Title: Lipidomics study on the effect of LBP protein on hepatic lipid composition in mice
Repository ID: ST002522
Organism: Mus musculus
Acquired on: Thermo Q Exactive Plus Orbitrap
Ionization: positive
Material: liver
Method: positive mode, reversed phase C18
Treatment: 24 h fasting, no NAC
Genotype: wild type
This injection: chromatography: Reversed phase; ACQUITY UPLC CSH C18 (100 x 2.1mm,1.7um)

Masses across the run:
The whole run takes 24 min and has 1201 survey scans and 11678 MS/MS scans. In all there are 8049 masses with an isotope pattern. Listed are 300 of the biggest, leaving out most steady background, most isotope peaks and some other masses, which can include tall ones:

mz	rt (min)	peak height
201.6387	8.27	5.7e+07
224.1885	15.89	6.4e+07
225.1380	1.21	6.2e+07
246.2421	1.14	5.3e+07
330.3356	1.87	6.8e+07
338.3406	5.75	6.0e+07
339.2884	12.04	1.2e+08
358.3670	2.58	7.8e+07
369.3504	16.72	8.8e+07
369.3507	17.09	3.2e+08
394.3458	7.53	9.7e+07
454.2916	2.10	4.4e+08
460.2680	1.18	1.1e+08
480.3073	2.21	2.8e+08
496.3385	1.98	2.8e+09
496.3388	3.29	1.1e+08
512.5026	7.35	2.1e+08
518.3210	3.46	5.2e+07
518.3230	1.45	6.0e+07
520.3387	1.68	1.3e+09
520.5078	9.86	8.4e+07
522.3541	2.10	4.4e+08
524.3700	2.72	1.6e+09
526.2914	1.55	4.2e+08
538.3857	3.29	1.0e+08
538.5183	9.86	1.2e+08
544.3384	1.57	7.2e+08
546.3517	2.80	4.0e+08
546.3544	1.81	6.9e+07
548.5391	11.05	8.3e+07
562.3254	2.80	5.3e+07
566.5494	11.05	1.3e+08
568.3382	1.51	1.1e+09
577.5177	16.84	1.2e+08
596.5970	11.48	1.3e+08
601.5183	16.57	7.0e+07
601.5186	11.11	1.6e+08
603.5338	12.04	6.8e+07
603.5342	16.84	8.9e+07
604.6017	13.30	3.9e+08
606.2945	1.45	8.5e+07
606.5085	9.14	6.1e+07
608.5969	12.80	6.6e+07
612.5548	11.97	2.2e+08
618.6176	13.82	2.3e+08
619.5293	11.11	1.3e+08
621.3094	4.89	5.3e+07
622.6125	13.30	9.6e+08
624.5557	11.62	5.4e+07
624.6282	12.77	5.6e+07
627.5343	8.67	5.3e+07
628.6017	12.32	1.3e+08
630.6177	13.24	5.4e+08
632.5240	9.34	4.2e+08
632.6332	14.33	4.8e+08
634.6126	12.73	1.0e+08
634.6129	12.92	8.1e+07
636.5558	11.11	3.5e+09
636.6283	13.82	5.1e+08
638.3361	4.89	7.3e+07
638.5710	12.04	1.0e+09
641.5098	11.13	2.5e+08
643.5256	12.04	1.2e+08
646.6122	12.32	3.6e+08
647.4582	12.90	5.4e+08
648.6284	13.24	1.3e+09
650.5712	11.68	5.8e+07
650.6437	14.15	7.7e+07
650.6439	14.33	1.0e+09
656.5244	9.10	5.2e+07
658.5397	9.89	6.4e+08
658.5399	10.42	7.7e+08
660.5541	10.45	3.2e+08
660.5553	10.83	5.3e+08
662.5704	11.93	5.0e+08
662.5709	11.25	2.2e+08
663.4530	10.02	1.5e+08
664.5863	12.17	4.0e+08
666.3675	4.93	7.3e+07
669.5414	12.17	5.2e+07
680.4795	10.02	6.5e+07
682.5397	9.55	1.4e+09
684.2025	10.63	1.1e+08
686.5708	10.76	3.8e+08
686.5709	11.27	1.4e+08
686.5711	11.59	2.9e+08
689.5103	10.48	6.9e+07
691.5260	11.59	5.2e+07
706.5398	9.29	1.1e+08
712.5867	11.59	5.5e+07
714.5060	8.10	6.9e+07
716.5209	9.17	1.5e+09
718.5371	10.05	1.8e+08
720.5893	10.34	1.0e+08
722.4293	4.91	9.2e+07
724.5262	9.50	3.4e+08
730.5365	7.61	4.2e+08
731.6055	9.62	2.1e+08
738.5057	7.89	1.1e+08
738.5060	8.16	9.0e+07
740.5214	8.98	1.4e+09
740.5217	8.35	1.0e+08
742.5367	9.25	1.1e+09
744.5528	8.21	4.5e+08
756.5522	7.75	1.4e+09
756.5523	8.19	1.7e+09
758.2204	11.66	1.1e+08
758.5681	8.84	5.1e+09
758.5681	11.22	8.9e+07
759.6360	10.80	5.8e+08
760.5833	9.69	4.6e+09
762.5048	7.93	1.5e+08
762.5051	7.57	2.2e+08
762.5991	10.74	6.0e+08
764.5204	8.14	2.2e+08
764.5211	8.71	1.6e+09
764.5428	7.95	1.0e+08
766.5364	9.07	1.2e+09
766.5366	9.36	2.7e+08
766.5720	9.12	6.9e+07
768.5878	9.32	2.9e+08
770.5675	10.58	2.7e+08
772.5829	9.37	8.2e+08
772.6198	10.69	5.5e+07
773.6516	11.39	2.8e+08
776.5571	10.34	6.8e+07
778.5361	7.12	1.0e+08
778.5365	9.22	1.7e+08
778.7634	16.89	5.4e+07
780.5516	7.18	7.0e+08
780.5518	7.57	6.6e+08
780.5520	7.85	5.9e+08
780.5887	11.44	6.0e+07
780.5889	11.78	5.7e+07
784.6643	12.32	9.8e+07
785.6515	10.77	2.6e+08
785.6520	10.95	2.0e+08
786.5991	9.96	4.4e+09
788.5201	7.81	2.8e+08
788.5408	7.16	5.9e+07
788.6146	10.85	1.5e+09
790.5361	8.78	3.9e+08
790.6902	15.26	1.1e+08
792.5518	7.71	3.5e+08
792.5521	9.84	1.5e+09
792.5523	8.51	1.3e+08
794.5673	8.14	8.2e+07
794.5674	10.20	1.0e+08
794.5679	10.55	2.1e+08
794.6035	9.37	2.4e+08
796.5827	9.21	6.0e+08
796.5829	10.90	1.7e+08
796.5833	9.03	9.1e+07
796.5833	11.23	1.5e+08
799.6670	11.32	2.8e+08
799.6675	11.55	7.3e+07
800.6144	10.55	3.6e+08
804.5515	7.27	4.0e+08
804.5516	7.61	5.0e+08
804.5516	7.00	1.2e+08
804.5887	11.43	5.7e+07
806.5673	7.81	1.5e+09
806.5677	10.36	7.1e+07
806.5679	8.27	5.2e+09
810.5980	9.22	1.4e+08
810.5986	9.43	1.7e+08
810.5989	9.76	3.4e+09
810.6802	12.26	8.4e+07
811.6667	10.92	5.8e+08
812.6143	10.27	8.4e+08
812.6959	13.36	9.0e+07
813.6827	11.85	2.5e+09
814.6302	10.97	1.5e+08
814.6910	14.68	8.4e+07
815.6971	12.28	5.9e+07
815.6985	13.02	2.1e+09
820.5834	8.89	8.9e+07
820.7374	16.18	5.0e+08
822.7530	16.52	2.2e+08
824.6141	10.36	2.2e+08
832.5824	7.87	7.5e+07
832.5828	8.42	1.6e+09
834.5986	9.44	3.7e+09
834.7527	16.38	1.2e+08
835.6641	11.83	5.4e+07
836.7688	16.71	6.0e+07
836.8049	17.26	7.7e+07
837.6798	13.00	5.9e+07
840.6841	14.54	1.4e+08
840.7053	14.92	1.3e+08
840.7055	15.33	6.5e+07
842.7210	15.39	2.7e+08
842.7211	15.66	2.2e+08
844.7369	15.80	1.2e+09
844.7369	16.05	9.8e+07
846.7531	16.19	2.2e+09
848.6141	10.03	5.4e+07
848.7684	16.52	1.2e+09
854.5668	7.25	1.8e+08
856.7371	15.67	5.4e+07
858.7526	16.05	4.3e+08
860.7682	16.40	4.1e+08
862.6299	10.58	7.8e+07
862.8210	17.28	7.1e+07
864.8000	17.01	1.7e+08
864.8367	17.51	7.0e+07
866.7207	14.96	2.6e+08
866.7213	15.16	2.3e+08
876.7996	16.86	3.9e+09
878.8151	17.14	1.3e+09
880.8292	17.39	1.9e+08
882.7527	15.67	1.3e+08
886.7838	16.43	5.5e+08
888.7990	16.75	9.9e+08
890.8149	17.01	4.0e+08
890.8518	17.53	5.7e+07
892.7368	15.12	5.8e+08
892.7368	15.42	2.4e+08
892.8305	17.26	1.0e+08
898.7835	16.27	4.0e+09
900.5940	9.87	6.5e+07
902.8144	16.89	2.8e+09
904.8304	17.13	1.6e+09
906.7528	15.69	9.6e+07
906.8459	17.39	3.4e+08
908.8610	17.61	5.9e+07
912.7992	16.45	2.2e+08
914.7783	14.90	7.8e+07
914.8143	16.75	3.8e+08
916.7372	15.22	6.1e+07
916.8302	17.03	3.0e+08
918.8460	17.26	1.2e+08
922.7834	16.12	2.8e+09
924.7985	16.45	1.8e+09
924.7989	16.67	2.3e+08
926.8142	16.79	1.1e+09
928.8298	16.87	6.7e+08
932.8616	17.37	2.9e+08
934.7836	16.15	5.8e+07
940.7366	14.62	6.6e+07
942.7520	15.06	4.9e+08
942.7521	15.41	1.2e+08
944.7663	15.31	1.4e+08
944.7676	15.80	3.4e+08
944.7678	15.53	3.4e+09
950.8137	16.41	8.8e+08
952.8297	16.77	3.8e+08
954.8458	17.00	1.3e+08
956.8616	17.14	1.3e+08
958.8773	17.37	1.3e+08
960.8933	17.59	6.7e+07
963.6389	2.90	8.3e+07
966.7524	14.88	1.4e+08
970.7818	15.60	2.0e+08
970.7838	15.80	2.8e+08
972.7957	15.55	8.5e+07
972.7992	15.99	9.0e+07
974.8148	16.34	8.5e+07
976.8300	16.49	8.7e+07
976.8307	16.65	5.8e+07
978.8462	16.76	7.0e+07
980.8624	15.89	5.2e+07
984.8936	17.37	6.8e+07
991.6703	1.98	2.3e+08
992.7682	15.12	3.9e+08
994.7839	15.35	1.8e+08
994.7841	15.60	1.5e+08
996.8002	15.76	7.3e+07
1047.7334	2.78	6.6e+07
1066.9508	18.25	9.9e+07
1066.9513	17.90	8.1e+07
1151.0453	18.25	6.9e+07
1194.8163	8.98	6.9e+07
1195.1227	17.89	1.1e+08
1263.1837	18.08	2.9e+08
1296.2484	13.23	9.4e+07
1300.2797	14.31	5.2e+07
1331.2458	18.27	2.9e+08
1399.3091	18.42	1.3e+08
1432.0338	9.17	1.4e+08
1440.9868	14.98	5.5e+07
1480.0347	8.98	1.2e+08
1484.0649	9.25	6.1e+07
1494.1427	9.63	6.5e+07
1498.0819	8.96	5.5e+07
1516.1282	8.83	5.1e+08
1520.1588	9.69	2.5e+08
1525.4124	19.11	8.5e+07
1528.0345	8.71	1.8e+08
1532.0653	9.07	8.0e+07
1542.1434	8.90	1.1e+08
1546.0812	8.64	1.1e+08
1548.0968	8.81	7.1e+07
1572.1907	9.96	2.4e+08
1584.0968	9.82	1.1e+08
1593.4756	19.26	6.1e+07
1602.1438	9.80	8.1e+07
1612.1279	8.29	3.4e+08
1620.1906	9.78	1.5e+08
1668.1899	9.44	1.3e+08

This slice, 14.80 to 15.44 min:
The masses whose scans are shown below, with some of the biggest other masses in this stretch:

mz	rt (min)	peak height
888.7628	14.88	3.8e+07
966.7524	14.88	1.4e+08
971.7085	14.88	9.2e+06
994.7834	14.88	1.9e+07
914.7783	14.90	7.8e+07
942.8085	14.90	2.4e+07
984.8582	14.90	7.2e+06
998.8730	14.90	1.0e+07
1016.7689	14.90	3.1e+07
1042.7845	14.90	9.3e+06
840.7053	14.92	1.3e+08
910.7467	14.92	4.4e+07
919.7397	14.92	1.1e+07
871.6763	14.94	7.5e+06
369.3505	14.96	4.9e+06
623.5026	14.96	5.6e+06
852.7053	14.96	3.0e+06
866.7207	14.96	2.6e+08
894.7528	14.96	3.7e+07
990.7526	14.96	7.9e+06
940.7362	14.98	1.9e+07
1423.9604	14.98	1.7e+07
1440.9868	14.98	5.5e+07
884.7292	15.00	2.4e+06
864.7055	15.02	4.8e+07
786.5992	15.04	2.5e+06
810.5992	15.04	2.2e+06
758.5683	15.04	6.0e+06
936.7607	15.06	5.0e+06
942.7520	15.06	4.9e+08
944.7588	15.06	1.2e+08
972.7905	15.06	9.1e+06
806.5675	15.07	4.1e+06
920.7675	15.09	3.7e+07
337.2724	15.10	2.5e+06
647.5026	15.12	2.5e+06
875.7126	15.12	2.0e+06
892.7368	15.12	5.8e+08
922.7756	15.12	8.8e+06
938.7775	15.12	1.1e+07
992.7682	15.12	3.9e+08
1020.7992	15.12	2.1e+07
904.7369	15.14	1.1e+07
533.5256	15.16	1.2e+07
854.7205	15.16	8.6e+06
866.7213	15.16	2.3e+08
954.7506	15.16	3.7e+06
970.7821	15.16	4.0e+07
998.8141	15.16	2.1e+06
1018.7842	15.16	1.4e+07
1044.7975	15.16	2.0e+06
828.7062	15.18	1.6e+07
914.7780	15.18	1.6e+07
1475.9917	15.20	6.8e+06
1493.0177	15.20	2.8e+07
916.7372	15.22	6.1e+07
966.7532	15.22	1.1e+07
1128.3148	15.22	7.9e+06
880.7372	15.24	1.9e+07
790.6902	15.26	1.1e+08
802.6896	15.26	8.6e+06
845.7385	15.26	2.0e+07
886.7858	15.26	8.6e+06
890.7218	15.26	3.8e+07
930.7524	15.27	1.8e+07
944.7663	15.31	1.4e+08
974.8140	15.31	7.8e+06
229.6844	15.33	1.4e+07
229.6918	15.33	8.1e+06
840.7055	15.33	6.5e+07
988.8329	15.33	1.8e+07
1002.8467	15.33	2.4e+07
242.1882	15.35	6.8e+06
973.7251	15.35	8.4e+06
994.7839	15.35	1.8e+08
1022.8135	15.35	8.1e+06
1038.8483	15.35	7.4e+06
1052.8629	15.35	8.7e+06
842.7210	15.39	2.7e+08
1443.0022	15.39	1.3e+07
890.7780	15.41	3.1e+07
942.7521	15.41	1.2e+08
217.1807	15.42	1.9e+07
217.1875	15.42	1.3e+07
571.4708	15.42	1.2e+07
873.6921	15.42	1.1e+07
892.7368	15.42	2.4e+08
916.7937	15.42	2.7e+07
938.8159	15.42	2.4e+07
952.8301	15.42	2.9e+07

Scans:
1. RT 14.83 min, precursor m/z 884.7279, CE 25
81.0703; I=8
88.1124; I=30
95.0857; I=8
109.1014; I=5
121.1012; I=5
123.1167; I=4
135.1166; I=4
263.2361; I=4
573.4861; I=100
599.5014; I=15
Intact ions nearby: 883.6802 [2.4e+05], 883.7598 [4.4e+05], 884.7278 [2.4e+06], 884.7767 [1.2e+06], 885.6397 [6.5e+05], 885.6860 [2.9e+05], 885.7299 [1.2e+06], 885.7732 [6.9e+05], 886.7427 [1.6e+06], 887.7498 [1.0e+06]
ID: Ion formula probably C53H99NNaO7+. This ion alone may not settle the call. Estimated probability 0.73.

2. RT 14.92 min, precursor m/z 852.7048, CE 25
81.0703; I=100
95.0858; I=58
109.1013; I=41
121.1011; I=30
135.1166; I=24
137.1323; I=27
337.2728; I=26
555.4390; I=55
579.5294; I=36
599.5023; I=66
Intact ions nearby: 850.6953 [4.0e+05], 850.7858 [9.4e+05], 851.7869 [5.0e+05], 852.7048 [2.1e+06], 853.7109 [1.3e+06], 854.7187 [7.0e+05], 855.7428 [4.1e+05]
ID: Assigned ions: 599.5023 C39H67O4+, 81.0703 C6H9+. Lipid: TG 51:7 (C54H90O6, [M+NH4]+). Sum composition; the individual chains are not resolved.

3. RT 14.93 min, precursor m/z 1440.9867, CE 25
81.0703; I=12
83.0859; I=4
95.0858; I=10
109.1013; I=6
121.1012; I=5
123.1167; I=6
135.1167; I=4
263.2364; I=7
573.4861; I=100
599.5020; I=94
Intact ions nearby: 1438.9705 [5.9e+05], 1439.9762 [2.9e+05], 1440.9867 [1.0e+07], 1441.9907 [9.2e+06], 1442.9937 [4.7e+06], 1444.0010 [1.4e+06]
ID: Ion formula probably C79H144NO17P2+. Some main peaks are unassigned, so the spectrum may be mixed.

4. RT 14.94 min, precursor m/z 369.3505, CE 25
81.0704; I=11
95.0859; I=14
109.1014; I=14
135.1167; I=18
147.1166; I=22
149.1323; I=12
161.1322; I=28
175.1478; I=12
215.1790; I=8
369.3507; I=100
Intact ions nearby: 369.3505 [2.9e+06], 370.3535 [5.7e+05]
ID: The ion is C27H45+. Estimated probability 1.00. Class: Steroids and steroid derivatives.

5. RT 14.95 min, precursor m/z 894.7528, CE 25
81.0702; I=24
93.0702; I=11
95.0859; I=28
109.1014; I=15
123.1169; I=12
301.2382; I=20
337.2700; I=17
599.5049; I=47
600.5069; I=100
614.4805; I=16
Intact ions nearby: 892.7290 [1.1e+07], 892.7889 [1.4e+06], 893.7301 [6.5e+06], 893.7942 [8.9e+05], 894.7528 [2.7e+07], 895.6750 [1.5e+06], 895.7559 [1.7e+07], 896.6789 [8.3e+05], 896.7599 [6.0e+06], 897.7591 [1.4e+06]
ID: The ion is C57H100NO6+. Estimated probability 0.94. Class: Glycerolipids.

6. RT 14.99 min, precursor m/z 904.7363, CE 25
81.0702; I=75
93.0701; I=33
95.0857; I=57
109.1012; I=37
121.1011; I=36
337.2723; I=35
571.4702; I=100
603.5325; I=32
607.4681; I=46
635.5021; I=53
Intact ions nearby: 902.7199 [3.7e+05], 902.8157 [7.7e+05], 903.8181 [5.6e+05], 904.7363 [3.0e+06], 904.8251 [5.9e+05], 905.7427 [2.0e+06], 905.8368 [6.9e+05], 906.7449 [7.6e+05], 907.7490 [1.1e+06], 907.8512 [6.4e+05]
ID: Ion formula probably C58H98NO6+. Estimated probability 0.86. Class: Glycerolipids.

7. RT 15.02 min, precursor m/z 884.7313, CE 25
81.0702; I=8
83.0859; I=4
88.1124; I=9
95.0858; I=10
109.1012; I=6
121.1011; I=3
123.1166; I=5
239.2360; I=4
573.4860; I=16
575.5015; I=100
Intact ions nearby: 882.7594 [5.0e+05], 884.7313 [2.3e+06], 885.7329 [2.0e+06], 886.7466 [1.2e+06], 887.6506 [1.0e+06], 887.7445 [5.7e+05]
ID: Ion formula probably C53H99NNaO7+. This ion alone may not settle the call. Estimated probability 0.75.

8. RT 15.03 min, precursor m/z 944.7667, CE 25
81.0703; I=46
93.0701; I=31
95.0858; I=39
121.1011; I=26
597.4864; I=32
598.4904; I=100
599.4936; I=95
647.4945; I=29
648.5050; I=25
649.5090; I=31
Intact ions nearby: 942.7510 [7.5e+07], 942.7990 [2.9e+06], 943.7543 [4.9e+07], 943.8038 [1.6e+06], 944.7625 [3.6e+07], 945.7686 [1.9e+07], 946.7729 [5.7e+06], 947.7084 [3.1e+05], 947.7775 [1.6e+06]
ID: The ion is C61H102NO6+. Estimated probability 0.96. Class: Glycerolipids. A better scan would help confirm this.

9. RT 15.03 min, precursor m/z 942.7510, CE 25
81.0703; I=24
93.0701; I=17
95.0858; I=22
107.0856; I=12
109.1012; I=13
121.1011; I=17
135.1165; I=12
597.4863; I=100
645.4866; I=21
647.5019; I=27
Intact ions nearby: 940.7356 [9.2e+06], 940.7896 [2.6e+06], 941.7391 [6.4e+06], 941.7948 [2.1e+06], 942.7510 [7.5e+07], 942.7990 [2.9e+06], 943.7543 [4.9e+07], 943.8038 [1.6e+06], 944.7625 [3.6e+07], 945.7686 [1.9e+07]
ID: Ion formula probably C59H101NNaO6+. This ion alone may not settle the call. Estimated probability 0.78.

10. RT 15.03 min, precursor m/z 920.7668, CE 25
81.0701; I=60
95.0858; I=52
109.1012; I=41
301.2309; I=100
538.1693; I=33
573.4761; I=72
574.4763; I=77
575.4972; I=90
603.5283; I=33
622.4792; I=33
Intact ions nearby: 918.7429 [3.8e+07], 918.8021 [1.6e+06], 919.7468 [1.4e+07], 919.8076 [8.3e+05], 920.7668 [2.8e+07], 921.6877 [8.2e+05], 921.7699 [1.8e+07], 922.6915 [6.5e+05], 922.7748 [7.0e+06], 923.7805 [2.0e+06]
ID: Assigned product ions: 109.1012 C8H13+, 95.0858 C7H11+, 81.0701 C6H9+. Ion formula probably C59H102NO6+.

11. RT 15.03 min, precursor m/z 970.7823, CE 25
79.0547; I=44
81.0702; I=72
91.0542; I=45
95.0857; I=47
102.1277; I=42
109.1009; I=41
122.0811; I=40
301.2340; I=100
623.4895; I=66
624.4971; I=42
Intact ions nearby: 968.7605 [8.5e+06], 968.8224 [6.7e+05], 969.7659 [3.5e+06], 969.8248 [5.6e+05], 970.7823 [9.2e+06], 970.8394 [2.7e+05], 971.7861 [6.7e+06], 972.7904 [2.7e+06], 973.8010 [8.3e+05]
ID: Assigned ions: 95.0857 C7H11+, 81.0702 C6H9+. The ion is C63H104NO6+. Estimated probability 0.96. Class: Glycerolipids.

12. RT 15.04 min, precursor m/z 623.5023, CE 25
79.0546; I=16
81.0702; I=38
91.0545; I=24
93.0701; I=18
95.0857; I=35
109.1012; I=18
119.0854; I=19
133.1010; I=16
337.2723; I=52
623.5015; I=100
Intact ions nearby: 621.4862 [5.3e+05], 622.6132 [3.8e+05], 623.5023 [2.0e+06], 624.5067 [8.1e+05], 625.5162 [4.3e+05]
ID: Fragments: 119.0854 C9H11+, 109.1012 C8H13+, 95.0857 C7H11+, 93.0701 C7H9+, 91.0545 C7H7+, 81.0702 C6H9+. The ion is C41H67O4+. Estimated probability 0.93. Class: Glycerolipids.

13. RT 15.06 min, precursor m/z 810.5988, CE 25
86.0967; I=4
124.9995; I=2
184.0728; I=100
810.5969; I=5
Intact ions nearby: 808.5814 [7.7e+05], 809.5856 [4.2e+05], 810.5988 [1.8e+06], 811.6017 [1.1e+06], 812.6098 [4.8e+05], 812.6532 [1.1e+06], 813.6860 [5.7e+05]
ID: Fragment formulas: 184.0728 C5H15NO4P+, 86.0967 C5H12N+. Ion C46H85NO8P+, likely [M+H]+ of C46H84NO8P; structure open. Estimated probability 0.92. Class: Glycerophospholipids.

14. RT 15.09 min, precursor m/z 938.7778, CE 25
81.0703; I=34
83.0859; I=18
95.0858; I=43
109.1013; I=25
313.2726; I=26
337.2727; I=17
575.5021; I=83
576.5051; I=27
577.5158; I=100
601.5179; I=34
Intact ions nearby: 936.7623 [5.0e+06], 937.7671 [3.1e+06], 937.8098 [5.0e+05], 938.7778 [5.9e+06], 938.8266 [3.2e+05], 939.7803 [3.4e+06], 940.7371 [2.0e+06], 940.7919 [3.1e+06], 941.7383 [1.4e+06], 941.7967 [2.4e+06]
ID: Assigned ions: 575.5021 C37H67O4+, 337.2727 C21H37O3+, 109.1013 C8H13+, 95.0858 C7H11+. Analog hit: TG 54:6 | [M+NH4]+ | delta +42.0106 | +C2H2O. That gives C59H100O7 ([M+NH4]+). The formula is firmer than the structure.

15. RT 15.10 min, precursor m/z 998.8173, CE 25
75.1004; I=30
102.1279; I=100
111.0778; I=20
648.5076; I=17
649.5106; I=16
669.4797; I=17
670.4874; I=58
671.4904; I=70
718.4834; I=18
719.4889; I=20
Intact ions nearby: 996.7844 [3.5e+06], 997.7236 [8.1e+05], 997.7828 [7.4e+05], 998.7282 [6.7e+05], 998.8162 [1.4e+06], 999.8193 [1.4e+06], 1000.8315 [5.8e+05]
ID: Ion formula probably C65H108NO6+. Estimated probability 0.76. Class: Glycerolipids.

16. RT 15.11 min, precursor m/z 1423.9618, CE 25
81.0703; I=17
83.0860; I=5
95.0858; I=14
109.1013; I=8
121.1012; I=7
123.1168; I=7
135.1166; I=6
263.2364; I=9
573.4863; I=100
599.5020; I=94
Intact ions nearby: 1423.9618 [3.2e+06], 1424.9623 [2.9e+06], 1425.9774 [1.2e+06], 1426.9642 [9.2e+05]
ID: Peaks explained: 263.2364 C18H31O+, 95.0858 C7H11+, 81.0703 C6H9+. The ion is C79H141O17P2+. Some main peaks are unassigned, so the spectrum may be mixed.

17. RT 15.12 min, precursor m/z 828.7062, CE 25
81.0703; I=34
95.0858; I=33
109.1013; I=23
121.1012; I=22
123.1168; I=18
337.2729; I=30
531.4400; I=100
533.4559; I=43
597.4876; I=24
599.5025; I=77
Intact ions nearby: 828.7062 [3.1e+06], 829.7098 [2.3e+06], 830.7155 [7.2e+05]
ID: [M+NH4]+ of TG 49:5, C52H90O6 (rule-based lipid annotation).

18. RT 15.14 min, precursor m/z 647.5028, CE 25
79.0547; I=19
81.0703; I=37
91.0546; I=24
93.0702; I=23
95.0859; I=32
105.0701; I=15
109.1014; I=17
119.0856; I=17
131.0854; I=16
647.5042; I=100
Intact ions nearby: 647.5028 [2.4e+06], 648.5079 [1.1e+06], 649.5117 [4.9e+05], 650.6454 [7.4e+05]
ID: Ion C43H67O4+, likely [M+H-H2O]+ of C43H68O5; structure open. Estimated probability 0.86.

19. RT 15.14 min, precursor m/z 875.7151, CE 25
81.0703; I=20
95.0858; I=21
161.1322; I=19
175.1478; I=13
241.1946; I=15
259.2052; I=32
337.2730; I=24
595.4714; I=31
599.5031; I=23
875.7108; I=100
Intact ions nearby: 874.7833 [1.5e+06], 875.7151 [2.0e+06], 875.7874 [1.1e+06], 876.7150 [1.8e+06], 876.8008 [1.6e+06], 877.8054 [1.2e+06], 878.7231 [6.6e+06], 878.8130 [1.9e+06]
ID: Small ions: 161.1322 C12H17+, 95.0858 C7H11+, 81.0703 C6H9+.

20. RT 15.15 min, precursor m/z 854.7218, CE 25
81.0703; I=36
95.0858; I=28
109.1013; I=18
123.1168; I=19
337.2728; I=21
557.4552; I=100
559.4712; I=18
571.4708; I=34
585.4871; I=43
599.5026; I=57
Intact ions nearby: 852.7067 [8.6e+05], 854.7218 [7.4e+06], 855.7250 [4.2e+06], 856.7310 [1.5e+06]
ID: Assigned product ions: 599.5026 C39H67O4+, 585.4871 C38H65O4+, 557.4552 C36H61O4+. [M+NH4]+ of TG 51:6, C54H92O6 (rule-based lipid annotation). Only the total of carbons and double bonds is known.

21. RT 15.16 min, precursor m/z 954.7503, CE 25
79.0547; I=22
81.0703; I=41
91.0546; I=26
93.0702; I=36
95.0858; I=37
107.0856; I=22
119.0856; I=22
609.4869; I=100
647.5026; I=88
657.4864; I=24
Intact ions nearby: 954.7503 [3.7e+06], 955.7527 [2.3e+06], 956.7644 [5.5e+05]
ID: Fragment formulas: 647.5026 C43H67O4+, 609.4869 C40H65O4+, 95.0858 C7H11+, 81.0703 C6H9+. triacylglycerol; TG 59:12; C62H96O6; [M+NH4]+. Sum composition; the individual chains are not resolved.

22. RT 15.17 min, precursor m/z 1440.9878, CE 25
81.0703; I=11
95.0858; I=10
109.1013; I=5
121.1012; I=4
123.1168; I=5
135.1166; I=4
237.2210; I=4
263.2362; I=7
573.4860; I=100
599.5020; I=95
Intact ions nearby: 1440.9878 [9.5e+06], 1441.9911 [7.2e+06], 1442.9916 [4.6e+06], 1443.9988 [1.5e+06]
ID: Ion formula probably C79H144NO17P2+. Some main peaks are unassigned, so the spectrum may be mixed.

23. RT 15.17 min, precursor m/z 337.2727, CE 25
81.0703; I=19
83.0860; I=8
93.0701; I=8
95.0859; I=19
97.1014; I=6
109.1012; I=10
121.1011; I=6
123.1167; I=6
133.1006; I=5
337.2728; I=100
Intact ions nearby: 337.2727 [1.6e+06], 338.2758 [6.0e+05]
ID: The ion is C21H37O3+. May be an in-source fragment. Estimated probability 1.00.

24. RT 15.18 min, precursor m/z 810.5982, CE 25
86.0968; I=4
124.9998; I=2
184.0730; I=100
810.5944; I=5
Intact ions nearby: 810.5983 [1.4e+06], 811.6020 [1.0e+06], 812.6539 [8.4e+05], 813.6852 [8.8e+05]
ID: Fragment formulas: 184.0730 C5H15NO4P+, 86.0968 C5H12N+. Fragments are those of a phosphatidylcholine. Mass fits PC 38:4, C46H84NO8P, as [M+H]+. Only the total of carbons and double bonds is known.

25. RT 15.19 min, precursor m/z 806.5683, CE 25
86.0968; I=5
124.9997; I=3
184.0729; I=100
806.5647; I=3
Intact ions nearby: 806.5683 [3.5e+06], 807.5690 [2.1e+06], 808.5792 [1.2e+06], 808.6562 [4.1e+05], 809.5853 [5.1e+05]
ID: Assigned product ions: 184.0729 C5H15NO4P+, 86.0968 C5H12N+. [M+H]+ of PC 38:6, C46H80NO8P. Estimated probability 0.97.

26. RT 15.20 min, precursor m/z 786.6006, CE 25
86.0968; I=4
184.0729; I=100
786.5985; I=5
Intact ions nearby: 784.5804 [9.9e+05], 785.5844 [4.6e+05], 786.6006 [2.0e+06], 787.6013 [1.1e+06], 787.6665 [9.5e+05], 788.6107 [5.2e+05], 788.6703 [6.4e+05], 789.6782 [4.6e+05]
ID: The ion is C44H85NO8P+. Estimated probability 1.00. Class: Glycerophospholipids.

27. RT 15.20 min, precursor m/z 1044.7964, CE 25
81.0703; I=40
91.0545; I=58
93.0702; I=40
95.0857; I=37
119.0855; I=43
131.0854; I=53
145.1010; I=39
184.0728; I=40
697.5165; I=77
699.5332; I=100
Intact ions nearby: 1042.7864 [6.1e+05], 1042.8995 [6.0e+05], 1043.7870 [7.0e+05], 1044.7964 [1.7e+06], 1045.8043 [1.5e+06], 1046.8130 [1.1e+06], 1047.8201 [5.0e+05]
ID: Small ions: 131.0854 C10H11+, 119.0855 C9H11+, 93.0702 C7H9+, 91.0545 C7H7+, 81.0703 C6H9+. Commonly read as 91.0545 (benzyl or tropylium), though other structures fit.

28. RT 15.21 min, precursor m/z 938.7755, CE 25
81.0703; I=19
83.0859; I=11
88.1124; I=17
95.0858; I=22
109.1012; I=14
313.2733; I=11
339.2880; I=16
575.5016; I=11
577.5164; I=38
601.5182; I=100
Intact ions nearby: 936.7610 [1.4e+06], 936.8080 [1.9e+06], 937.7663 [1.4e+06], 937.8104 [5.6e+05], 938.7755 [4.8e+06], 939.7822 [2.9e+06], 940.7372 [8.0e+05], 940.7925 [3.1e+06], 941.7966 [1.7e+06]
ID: Small ions: 109.1012 C8H13+, 95.0858 C7H11+, 88.1124 C5H14N+, 83.0859 C6H11+, 81.0703 C6H9+.

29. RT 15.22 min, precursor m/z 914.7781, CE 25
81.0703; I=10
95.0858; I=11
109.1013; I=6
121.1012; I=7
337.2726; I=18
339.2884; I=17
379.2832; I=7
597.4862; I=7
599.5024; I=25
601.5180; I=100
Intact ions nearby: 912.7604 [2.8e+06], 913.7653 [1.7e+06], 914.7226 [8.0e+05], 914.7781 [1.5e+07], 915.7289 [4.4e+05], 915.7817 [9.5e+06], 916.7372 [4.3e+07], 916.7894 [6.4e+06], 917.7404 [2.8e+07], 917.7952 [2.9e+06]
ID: Ion C57H104NO7+, likely [M+NH4]+ of C57H100O7; structure open. Estimated probability 0.93. Class: Glycerolipids.

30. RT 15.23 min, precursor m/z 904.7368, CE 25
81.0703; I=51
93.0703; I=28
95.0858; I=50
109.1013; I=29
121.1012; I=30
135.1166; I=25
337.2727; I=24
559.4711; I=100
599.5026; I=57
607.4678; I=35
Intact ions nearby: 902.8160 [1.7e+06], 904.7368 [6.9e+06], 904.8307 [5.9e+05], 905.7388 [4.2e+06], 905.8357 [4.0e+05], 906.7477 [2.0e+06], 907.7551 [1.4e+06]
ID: Peaks explained: 599.5026 C39H67O4+, 559.4711 C36H63O4+, 121.1012 C9H13+, 109.1013 C8H13+, 95.0858 C7H11+, 81.0703 C6H9+. Ion formula probably C58H98NO6+.

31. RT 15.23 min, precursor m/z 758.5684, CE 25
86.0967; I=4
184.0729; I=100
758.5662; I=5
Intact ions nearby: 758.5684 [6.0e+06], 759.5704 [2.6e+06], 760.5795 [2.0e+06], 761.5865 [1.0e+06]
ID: [M+H]+ of PC 34:2, C42H80NO8P. Estimated probability 0.99.

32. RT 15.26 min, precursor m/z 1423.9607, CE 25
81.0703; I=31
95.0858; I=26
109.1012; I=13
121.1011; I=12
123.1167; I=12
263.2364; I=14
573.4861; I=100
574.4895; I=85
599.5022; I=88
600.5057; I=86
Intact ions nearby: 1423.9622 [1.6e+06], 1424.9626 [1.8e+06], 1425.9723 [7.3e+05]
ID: The ion is C79H141O17P2+. Some main peaks are unassigned, so the spectrum may be mixed.

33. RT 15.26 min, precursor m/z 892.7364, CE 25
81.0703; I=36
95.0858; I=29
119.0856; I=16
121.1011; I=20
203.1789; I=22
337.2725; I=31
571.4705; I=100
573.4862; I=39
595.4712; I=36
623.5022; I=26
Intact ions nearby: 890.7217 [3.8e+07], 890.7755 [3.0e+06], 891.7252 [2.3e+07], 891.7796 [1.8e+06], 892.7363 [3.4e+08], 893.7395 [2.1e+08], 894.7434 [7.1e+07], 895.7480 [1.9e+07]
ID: Peaks explained: 573.4862 C37H65O4+, 571.4705 C37H63O4+. Level 3: TG 54:8 | C57H94O6 | [M+NH4]+.

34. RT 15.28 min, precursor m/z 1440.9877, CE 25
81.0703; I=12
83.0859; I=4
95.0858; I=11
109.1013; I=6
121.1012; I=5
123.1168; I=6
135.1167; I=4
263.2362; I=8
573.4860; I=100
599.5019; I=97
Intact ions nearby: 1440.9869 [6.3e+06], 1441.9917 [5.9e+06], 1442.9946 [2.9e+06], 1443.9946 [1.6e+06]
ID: Fragments: 263.2362 C18H31O+, 109.1013 C8H13+, 95.0858 C7H11+, 81.0703 C6H9+. Ion formula probably C79H144NO17P2+. Some main peaks are unassigned, so the spectrum may be mixed.

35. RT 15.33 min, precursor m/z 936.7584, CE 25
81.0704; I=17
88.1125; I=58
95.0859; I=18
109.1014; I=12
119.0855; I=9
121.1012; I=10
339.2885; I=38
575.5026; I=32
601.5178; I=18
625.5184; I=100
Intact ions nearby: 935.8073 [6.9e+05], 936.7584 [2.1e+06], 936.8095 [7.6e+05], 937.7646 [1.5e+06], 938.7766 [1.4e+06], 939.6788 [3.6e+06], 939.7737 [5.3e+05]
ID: Small ions: 121.1012 C9H13+, 109.1014 C8H13+, 95.0859 C7H11+, 88.1125 C5H14N+, 81.0704 C6H9+.

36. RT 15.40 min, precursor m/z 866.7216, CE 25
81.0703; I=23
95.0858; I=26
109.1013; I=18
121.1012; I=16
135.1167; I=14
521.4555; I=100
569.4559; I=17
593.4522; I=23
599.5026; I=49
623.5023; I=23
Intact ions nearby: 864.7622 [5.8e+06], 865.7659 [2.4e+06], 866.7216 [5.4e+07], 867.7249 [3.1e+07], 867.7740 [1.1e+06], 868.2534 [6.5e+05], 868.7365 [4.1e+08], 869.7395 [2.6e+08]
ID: triacylglycerol; TG 52:7; C55H92O6; [M+NH4]+. Sum composition; the individual chains are not resolved.

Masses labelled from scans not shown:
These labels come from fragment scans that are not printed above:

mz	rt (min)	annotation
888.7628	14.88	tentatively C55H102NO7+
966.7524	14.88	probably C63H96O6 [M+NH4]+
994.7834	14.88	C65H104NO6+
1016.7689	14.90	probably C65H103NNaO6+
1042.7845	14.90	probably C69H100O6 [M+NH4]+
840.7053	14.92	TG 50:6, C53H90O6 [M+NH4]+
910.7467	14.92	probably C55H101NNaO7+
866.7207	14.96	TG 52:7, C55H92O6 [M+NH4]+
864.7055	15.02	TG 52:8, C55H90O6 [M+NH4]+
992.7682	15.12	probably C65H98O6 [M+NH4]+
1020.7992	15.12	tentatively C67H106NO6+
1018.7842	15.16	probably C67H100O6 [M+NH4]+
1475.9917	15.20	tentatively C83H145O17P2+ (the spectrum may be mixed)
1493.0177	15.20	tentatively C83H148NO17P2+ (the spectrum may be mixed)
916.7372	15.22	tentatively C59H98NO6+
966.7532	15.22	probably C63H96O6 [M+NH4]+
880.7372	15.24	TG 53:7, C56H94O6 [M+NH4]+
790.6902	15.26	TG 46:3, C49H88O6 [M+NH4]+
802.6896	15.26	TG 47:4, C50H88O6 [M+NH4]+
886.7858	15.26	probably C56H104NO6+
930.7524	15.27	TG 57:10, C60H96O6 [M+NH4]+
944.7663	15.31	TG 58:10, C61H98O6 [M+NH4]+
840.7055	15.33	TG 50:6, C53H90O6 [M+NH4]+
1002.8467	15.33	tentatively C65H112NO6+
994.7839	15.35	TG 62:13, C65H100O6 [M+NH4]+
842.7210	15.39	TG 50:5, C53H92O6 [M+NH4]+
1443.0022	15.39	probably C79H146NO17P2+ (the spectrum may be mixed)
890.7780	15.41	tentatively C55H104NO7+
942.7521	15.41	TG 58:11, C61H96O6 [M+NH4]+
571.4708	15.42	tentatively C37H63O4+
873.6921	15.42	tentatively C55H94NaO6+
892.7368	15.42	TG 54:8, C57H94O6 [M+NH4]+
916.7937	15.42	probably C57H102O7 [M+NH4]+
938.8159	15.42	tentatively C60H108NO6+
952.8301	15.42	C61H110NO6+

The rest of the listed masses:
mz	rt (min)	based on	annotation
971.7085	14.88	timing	probably [M+Na]+ of the molecule that gives 966.7524 (C63H96O6)
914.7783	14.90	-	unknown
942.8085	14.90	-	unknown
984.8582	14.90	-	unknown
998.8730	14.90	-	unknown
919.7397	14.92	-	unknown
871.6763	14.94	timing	probably [M+Na]+ of the molecule that gives 866.7207 (TG 52:7)
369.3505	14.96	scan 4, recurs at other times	C27H45+ (perhaps background, or a peak's tail)
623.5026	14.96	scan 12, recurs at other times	C41H67O4+ (perhaps background, or a peak's tail)
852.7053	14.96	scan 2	TG 51:7, C54H90O6 [M+NH4]+
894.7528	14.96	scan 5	C57H100NO6+
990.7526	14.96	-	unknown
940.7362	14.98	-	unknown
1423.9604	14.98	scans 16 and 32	probably C79H141O17P2+ (the spectrum may be mixed)
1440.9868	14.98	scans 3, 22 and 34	tentatively C79H144NO17P2+ (the spectrum may be mixed)
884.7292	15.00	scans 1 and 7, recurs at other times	tentatively C53H99NNaO7+ (perhaps background, or a peak's tail)
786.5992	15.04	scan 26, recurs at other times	C44H85NO8P+ (perhaps background, or a peak's tail)
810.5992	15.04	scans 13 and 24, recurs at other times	PC 38:4, C46H84NO8P [M+H]+ (perhaps background, or a peak's tail)
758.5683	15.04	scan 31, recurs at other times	PC 34:2, C42H80NO8P [M+H]+ (perhaps background, or a peak's tail)
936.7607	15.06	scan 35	unknown
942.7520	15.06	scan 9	tentatively C59H101NNaO6+
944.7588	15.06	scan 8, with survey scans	probably an isotope peak of 942.7520, and not the ion that its scan alone suggests
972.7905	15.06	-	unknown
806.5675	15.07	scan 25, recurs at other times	PC 38:6, C46H80NO8P [M+H]+ (perhaps background, or a peak's tail)
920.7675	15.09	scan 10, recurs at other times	tentatively C59H102NO6+ (perhaps background, or a peak's tail)
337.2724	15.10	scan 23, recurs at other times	C21H37O3+ (perhaps background, or a peak's tail)
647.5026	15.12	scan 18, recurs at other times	probably C43H68O5 [M+H-H2O]+ (perhaps background, or a peak's tail)
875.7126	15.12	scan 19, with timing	probably [M+H]+ of the molecule that gives 892.7368 (TG 54:8)
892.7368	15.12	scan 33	TG 54:8, C57H94O6 [M+NH4]+
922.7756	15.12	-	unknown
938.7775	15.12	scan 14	probably C59H100O7 [M+NH4]+
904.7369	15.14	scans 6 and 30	tentatively C58H98NO6+
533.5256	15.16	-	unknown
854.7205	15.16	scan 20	TG 51:6, C54H92O6 [M+NH4]+
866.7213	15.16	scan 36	TG 52:7, C55H92O6 [M+NH4]+
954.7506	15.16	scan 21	TG 59:12, C62H96O6 [M+NH4]+
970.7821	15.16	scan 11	C63H104NO6+
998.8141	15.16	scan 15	tentatively C65H108NO6+
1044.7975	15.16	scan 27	unknown
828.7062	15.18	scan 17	TG 49:5, C52H90O6 [M+NH4]+
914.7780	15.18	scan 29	probably C57H100O7 [M+NH4]+
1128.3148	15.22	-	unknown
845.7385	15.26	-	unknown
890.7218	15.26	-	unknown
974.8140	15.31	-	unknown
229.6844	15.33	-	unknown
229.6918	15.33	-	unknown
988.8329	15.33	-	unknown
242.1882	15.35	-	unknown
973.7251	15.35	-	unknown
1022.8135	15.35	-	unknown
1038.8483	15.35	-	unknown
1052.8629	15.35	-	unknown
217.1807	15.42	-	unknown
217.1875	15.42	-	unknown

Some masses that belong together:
- At 14.88 min, 2 masses probably come from one molecule, C63H96O6: 966.7524 [M+NH4]+ and 971.7085 [M+Na]+.
- At 14.96 min, 2 masses probably come from one molecule, TG 52:7 (C55H92O6): 866.7207 [M+NH4]+ and 871.6763 [M+Na]+.
- At 15.12 min, 2 masses probably come from one molecule, TG 54:8 (C57H94O6): 892.7368 [M+NH4]+ and 875.7126 [M+H]+.